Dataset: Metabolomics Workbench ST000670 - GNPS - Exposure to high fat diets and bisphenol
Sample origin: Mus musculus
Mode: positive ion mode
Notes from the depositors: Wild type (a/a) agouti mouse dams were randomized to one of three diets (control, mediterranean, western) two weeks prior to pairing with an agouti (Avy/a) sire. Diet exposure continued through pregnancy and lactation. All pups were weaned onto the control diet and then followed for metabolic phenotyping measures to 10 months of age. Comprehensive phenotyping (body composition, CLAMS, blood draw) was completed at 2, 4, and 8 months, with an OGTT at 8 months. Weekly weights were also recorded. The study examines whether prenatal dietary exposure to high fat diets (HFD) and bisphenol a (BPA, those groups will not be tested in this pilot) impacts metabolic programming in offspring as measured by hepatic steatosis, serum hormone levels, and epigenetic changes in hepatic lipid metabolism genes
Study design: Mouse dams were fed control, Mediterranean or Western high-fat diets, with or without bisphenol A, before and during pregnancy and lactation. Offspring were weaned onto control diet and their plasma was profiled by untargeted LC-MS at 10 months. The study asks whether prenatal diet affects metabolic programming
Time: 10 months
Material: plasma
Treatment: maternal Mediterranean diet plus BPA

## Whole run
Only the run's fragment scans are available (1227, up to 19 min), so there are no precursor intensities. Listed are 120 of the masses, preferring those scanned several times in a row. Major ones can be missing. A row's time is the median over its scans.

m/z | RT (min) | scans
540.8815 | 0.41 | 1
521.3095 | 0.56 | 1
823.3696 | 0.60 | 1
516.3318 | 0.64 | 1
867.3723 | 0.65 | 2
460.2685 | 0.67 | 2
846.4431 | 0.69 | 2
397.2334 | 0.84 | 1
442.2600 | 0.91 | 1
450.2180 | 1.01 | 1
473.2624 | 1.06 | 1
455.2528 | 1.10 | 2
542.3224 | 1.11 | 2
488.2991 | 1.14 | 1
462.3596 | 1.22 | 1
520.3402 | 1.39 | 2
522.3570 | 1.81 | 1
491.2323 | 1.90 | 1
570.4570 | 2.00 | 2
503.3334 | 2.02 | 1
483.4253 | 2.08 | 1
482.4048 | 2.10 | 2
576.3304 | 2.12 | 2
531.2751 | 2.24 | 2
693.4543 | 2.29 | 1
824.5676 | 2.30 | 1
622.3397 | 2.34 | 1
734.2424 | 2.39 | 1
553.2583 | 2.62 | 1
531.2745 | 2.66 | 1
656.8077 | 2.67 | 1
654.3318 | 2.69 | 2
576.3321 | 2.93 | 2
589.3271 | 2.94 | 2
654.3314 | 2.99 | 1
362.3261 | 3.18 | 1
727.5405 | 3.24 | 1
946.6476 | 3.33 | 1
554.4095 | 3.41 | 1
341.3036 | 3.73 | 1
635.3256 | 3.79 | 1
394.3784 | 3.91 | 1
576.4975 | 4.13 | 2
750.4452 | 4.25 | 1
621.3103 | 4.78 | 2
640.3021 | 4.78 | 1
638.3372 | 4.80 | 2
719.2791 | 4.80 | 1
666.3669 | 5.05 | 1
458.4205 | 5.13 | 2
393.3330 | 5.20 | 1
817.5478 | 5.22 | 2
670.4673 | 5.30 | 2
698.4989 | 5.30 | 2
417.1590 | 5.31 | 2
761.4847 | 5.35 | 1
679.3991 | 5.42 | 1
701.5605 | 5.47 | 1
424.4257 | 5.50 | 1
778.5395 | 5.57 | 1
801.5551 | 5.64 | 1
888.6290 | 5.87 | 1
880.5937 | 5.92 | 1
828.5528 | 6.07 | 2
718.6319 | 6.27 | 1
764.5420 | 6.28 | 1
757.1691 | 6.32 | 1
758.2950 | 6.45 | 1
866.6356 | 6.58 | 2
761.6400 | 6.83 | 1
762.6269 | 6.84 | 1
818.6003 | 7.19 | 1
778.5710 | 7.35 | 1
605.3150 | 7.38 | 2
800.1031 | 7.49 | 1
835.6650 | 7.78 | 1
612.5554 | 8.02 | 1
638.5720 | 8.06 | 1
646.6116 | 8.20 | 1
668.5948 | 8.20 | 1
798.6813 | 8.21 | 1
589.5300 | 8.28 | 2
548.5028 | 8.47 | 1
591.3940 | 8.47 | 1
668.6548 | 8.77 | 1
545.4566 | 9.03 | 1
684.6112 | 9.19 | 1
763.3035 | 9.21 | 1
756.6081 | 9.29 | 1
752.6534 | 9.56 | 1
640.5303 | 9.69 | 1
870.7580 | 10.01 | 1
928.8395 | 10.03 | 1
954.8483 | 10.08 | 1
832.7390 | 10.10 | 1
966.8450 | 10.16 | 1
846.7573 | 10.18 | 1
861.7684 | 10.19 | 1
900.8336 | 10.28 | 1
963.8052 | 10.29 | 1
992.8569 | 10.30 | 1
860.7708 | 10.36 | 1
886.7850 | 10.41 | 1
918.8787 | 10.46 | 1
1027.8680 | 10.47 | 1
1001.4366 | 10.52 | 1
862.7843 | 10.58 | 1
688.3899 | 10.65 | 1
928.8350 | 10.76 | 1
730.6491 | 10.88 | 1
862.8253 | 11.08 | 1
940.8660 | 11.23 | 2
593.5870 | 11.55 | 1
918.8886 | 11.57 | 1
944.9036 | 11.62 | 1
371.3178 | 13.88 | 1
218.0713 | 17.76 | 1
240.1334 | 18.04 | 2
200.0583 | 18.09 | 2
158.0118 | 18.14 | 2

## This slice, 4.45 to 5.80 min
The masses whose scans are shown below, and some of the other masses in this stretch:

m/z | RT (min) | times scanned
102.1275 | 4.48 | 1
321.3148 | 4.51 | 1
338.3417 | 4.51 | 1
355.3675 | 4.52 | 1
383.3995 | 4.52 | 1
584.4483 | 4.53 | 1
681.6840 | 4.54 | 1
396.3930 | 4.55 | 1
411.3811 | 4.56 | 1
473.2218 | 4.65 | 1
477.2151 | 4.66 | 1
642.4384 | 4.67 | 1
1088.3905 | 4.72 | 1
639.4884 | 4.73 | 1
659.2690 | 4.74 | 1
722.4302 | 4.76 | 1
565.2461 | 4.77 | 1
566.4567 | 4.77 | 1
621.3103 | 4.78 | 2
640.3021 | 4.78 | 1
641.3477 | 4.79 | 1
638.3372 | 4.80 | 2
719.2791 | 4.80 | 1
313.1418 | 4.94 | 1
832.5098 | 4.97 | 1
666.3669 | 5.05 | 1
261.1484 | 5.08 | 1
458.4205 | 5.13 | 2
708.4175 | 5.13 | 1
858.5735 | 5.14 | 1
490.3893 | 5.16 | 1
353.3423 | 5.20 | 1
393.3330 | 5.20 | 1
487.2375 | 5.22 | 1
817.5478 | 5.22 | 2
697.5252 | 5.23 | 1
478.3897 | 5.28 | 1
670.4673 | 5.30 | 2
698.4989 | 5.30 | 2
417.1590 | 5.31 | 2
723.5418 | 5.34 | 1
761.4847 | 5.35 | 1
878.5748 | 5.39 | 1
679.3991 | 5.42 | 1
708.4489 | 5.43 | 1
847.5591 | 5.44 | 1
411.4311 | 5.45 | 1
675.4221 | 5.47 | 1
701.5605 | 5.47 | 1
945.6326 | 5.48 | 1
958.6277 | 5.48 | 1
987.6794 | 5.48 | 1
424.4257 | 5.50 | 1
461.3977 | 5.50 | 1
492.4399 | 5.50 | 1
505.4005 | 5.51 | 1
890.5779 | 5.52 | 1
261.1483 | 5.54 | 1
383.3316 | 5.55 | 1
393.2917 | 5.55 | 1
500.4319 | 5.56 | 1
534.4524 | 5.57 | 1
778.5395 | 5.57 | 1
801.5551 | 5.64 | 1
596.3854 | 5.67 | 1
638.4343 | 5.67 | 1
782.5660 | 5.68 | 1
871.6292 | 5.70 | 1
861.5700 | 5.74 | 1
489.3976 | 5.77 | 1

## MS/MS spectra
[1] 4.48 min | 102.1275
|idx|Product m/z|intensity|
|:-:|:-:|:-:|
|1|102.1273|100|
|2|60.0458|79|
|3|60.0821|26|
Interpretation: Tentative composition C6H16N+.

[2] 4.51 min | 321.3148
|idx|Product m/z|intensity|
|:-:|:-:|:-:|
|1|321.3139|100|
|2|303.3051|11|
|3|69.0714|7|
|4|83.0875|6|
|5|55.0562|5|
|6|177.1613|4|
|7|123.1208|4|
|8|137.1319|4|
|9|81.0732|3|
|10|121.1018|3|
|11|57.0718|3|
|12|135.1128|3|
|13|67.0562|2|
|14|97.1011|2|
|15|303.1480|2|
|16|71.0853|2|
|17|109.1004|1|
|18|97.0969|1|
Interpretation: Tentative composition C22H41O+.

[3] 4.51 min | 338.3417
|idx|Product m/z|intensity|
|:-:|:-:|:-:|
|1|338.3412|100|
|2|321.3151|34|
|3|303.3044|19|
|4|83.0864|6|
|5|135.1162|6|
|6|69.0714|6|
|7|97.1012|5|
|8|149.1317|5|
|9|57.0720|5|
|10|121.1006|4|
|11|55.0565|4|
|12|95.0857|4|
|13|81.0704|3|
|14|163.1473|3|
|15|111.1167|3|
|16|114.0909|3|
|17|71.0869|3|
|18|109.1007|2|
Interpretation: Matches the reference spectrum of FA 22:1 amide: C22H43NO, ion [M+H]+.
Fragment ions: 81.0704 C6H9+; 83.0864 C6H11+; 95.0857 C7H11+; 97.1012 C7H13+; 109.1007 C8H13+; 111.1167 C8H15+; 114.0909 C6H12NO+; 121.1006 C9H13+; 135.1162 C10H15+; 149.1317 C11H17+; 163.1473 C12H19+; 303.3044 C22H39+ (loss of H2O + NH3); 321.3151 C22H41O+ (loss of NH3); 338.3412 C22H44NO+ (precursor)

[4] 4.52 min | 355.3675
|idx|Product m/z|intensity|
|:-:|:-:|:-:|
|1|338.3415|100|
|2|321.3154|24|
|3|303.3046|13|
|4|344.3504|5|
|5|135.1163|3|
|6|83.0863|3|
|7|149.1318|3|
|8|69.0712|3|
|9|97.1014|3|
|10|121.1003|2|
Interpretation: Comes out with scan 3, and together they fit one molecule, C22H43NO, as [M+H]+ there and [M+NH4]+ here. So this ion is probably C22H47N2O+.
Fragment ions: 338.3415 C22H44NO+ (loss of NH3)

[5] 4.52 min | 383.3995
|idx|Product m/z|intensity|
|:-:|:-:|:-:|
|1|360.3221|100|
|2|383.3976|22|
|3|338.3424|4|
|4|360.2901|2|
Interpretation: The ion is C24H51N2O+. A better scan would help confirm this. Much of the strong signal is not assigned to this ion.

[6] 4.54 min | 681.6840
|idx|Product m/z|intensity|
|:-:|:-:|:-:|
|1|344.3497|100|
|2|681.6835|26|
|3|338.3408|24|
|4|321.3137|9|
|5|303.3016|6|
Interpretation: Formula candidates: C43H89N2O3+, score 0.41. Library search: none.

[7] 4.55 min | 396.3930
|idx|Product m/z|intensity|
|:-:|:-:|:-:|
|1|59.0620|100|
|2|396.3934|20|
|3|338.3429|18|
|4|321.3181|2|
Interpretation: Tentative composition C24H50N3O+. Another ion of the same compound would help confirm this. Much of the strong signal is not assigned to this ion.

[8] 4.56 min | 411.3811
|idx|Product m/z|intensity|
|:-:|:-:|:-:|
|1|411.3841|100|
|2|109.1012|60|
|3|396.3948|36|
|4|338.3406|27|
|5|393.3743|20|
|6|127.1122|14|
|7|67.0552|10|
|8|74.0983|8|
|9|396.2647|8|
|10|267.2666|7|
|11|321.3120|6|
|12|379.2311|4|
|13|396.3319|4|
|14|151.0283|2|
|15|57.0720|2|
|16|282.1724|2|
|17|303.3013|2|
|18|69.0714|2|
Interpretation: Tentative composition C26H51O3+. A better scan would help confirm this. Estimated probability 0.60.
Fragment ions: 67.0552 C5H7+; 109.1012 C8H13+; 127.1122 C8H15O+; 267.2666 C18H35O+; 393.3743 C26H49O2+ (loss of H2O); 411.3841 C26H51O3+ (precursor)

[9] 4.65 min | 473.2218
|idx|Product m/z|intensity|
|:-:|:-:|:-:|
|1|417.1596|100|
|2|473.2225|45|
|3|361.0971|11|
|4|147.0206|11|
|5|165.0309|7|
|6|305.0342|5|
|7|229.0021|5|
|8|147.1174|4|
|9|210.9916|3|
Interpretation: Neutral losses: C4H8 to 417.1596. Formula candidates: C23H39O6P2+, score 0.30. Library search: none.

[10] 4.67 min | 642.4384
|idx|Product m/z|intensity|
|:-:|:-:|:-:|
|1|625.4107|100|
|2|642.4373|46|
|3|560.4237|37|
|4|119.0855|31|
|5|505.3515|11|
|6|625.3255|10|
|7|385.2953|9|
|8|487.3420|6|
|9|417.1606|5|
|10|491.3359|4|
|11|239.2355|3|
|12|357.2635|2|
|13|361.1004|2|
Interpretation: Neutral losses: NH3 to 625.4107. Fragments with one fitting formula: 119.0855 C9H11+. Formula candidates: C38H60NO7+, score 0.48. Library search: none.

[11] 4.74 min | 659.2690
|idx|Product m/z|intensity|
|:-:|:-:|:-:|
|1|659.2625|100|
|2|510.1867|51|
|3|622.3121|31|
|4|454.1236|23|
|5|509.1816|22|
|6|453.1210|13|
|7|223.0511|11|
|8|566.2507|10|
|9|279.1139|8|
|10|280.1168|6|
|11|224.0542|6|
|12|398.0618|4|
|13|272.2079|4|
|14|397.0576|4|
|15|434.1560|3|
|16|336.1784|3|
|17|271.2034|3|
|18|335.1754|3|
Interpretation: Tentative composition C33H50KO7P2+. Estimated probability 0.68.
Fragment ions: 454.1236 C23H29KO3P2+•; 510.1867 C27H37KO3P2+•; 566.2507 C31H45KO3P2+•; 659.2625 C33H50KO7P2+ (precursor)

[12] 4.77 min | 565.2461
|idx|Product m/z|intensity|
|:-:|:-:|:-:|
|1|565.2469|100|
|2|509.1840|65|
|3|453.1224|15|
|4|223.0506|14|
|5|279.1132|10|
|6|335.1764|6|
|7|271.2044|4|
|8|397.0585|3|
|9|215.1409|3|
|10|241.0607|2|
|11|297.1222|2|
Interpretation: Tentative composition C29H43O7P2+. Estimated probability 0.58.
Fragment ions: 271.2044 C19H27O+; 397.0585 C17H19O7P2+; 453.1224 C21H27O7P2+; 509.1840 C25H35O7P2+ (loss of C4H8); 565.2469 C29H43O7P2+ (precursor)

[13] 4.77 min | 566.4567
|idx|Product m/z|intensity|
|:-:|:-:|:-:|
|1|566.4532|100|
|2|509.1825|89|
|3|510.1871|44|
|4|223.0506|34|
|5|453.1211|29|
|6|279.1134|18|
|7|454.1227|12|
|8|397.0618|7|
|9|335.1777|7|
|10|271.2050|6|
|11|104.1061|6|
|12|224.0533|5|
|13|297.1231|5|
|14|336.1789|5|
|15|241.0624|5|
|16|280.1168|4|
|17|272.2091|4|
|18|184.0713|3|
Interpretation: Tentative composition C30H65NO6P+.

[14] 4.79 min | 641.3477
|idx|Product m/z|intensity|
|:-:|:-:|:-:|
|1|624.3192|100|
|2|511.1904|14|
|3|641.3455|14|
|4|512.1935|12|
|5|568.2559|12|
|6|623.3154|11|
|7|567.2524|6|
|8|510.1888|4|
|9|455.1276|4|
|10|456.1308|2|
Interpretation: Neutral losses: NH3 to 624.3192. Formula candidates: C26H54N2NaO14+, score 0.16. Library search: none.

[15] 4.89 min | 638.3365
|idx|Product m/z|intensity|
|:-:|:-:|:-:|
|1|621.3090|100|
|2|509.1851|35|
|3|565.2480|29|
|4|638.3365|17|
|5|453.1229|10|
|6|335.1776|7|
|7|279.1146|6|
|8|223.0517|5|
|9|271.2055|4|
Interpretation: Tentative composition C33H54NO7P2+. Estimated probability 0.59.
Possible structures for C33H50O7P2 [M+NH4]+ (probability): 0.39 CC(C)(C)c1ccc(OP2OCC3(CO2)COP(=O)(Oc2ccc(C(C)(C)C)cc2C(C)(C)C)OC3)c(C(C)(C)C)c1; 0.61 not listed
Fragment ions: 223.0517 C11H12O3P+; 271.2055 C19H27O+; 279.1146 C15H20O3P+; 453.1229 C21H27O7P2+; 509.1851 C25H35O7P2+; 565.2480 C29H43O7P2+ (loss of C4H11N); 621.3090 C33H51O7P2+ (loss of NH3); 638.3365 C33H54NO7P2+ (precursor)

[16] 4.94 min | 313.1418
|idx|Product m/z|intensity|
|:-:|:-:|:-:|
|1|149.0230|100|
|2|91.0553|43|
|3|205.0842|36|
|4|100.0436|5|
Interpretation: Likely Benzyl butyl phthalate, CCCCOC(=O)c1ccccc1C(=O)OCc1ccccc1 or a close isomer (C19H20O4, [M+H]+). Estimated probability 0.81. Class: Benzene and substituted derivatives.
Possible structures for C19H20O4 [M+H]+ (probability): 0.45 Benzyl butyl phthalate, CCCCOC(=O)c1ccccc1C(=O)OCc1ccccc1; 0.55 not listed
Fragment ions: 91.0553 C7H7+; 149.0230 C8H5O3+

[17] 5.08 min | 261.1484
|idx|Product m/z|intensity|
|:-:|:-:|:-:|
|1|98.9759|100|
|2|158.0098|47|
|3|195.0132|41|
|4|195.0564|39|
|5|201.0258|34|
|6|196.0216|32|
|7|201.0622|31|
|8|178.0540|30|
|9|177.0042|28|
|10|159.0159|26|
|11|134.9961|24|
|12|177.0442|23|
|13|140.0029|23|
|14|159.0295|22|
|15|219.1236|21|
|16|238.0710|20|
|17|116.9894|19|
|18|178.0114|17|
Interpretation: Tentative composition C16H21O3+. Another ion of the same compound would help confirm this.

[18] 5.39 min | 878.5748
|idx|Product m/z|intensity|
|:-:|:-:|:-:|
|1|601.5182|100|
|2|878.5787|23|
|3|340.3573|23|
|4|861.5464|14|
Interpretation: Tentative composition C45H85NO13P+. Estimated probability 0.83. Class: Glycerophospholipids.
Fragment ions: 340.3573 C22H46NO+; 601.5182 C39H69O4+; 861.5464 C45H82O13P+ (loss of NH3); 878.5787 C45H85NO13P+ (precursor)

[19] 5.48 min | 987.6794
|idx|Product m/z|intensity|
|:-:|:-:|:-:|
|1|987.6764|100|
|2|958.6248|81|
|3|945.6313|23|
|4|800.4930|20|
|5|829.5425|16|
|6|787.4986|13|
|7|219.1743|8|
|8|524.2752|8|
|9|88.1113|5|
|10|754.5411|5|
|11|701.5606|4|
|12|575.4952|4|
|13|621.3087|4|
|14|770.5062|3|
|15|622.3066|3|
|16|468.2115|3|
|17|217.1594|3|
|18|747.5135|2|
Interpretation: Neutral losses: C3H6 to 945.6313. Fragments with one fitting formula: 88.1113 C5H14N+. No formula scored well. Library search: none.

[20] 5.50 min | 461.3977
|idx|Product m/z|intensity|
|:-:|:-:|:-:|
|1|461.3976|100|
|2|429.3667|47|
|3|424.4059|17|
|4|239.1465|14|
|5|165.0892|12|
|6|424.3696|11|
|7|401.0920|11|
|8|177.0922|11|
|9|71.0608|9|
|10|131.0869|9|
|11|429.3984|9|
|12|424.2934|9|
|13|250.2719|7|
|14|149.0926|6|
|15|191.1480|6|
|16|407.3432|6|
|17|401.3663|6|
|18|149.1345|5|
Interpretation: The ion is C30H53O3+. A better scan would help confirm this.

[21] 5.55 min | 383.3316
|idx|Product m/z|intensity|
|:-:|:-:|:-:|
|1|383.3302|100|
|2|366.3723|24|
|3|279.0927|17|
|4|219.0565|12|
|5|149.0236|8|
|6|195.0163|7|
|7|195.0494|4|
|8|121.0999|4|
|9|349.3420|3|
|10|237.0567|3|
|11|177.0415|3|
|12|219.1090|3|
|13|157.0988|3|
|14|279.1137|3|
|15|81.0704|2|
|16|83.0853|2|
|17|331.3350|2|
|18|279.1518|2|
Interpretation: Tentative composition C27H43O+. The call may need more than this one scan.

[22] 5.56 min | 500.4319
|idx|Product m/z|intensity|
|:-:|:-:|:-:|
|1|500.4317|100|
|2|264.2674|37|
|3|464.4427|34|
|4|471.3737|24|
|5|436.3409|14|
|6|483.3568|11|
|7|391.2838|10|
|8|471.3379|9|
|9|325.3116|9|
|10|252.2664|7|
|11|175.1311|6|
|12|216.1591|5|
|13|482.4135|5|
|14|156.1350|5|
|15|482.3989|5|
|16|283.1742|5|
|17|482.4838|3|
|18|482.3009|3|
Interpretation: Tentative composition C29H58NO5+. A better scan would help confirm this.

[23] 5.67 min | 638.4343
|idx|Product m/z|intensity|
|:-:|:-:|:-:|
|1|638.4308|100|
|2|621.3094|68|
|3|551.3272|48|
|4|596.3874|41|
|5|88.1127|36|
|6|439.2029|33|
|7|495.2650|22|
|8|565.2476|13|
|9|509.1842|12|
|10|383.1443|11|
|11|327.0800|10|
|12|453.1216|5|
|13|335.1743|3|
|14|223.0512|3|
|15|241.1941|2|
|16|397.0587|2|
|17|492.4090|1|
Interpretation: Neutral losses: C3H6 to 596.3874. Fragments with one fitting formula: 88.1127 C5H14N+. No formula scored well. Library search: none.

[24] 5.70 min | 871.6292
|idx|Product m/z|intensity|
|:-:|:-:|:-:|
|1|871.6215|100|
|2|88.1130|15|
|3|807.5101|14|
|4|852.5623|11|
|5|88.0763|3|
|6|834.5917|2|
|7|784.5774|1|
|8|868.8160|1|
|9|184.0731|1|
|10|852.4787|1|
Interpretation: Fragments with one fitting formula: 88.1130 C5H14N+, 88.0763 C4H10NO+. No formula scored well. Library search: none.

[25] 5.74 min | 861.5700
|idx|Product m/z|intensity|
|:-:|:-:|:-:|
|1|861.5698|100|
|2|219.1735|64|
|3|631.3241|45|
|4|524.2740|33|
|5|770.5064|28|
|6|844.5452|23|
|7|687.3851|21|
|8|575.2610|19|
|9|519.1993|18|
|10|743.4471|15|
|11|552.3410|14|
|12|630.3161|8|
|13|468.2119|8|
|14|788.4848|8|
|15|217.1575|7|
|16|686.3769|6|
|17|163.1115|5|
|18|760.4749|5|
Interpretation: Neutral losses: NH3 to 844.5452, C3H9NO2 to 770.5064. No formula scored well. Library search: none.

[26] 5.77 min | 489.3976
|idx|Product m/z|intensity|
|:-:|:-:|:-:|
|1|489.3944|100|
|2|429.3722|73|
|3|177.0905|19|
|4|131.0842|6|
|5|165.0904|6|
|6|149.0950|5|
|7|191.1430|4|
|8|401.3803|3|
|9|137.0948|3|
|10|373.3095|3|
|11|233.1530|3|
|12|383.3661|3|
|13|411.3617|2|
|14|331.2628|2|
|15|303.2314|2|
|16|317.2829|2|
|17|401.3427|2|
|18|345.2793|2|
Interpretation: The ion is C31H53O4+. Estimated probability 0.98.
Fragment ions: 149.0950 C10H13O+; 165.0904 C10H13O2+; 177.0905 C11H13O2+; 191.1430 C13H19O+; 401.3803 C28H49O+ (loss of C3H4O3); 429.3722 C29H49O2+ (loss of C2H4O2); 489.3944 C31H53O4+ (precursor)

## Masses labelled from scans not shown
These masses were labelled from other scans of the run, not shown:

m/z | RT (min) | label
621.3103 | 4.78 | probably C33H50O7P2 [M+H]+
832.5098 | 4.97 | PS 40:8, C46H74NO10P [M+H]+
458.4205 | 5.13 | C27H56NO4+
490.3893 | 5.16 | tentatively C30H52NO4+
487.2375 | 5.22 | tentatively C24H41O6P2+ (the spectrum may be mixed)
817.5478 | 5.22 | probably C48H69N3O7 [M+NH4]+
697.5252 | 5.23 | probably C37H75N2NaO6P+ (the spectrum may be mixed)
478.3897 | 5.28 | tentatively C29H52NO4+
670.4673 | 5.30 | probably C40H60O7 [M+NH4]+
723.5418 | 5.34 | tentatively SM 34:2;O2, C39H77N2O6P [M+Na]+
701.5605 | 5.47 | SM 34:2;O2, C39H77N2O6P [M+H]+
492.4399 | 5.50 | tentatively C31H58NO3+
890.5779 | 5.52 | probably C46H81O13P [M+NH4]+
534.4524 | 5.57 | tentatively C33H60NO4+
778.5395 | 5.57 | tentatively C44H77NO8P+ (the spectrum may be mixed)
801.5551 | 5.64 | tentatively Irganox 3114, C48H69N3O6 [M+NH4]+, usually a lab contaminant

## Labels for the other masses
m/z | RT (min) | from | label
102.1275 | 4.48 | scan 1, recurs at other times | tentatively C6H16N+ (perhaps background, or a peak's tail)
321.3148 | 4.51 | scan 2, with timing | probably [M+H-NH3]+ of the molecule that gives 338.3417 (putatively FA 22:1 amide), usually a lab contaminant
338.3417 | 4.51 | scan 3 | putatively FA 22:1 amide, C22H43NO [M+H]+, usually a lab contaminant
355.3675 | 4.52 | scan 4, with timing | probably [M+NH4]+ of the molecule that gives 338.3417 (putatively FA 22:1 amide), usually a lab contaminant
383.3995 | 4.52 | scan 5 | probably C24H51N2O+ (the spectrum may be mixed)
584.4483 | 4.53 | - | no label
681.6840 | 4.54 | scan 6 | no label
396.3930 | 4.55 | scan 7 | tentatively C24H50N3O+ (the spectrum may be mixed)
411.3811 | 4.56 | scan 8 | tentatively C26H51O3+
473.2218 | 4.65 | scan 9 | no label
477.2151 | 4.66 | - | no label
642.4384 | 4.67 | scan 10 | no label
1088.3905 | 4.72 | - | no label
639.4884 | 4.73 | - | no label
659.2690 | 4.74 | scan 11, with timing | probably [M+K]+ of the molecule that gives 621.3103 (C33H50O7P2)
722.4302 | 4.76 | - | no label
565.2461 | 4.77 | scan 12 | tentatively C29H43O7P2+
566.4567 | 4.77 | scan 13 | tentatively C30H65NO6P+
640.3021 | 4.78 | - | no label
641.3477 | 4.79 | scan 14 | no label
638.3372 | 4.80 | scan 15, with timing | probably [M+NH4]+ of the molecule that gives 621.3103 (C33H50O7P2)
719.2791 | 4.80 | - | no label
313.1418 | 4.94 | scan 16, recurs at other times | likely Benzyl butyl phthalate or an isomer, C19H20O4 [M+H]+, usually a lab contaminant (perhaps background, or a peak's tail)
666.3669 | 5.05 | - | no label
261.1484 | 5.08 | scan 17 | tentatively C16H21O3+
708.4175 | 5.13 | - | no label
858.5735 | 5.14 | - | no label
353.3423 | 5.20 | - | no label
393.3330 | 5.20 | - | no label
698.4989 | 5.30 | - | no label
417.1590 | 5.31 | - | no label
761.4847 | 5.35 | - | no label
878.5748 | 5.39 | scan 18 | tentatively C45H85NO13P+
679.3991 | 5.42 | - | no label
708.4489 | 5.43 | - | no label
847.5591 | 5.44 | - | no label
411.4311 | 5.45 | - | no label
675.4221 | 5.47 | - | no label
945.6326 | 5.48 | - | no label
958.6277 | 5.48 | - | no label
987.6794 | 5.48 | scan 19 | no label
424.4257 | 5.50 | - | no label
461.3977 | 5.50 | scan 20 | probably C30H53O3+
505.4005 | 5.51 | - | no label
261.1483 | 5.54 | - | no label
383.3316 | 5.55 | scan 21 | tentatively C27H43O+
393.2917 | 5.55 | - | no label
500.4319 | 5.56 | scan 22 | tentatively C29H58NO5+
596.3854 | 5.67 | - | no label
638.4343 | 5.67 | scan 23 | no label
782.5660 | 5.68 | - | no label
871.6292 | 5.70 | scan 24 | no label
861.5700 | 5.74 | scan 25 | no label
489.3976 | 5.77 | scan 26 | C31H53O4+

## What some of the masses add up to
- At 4.51 min, 3 masses probably come from one molecule, putatively FA 22:1 amide (C22H43NO), usually a lab contaminant: 338.3417 [M+H]+, 355.3675 [M+NH4]+ and 321.3148 [M+H-NH3]+.
- At 4.78 min, 3 masses probably come from one molecule, C33H50O7P2: 621.3103 [M+H]+, 638.3372 [M+NH4]+ and 659.2690 [M+K]+.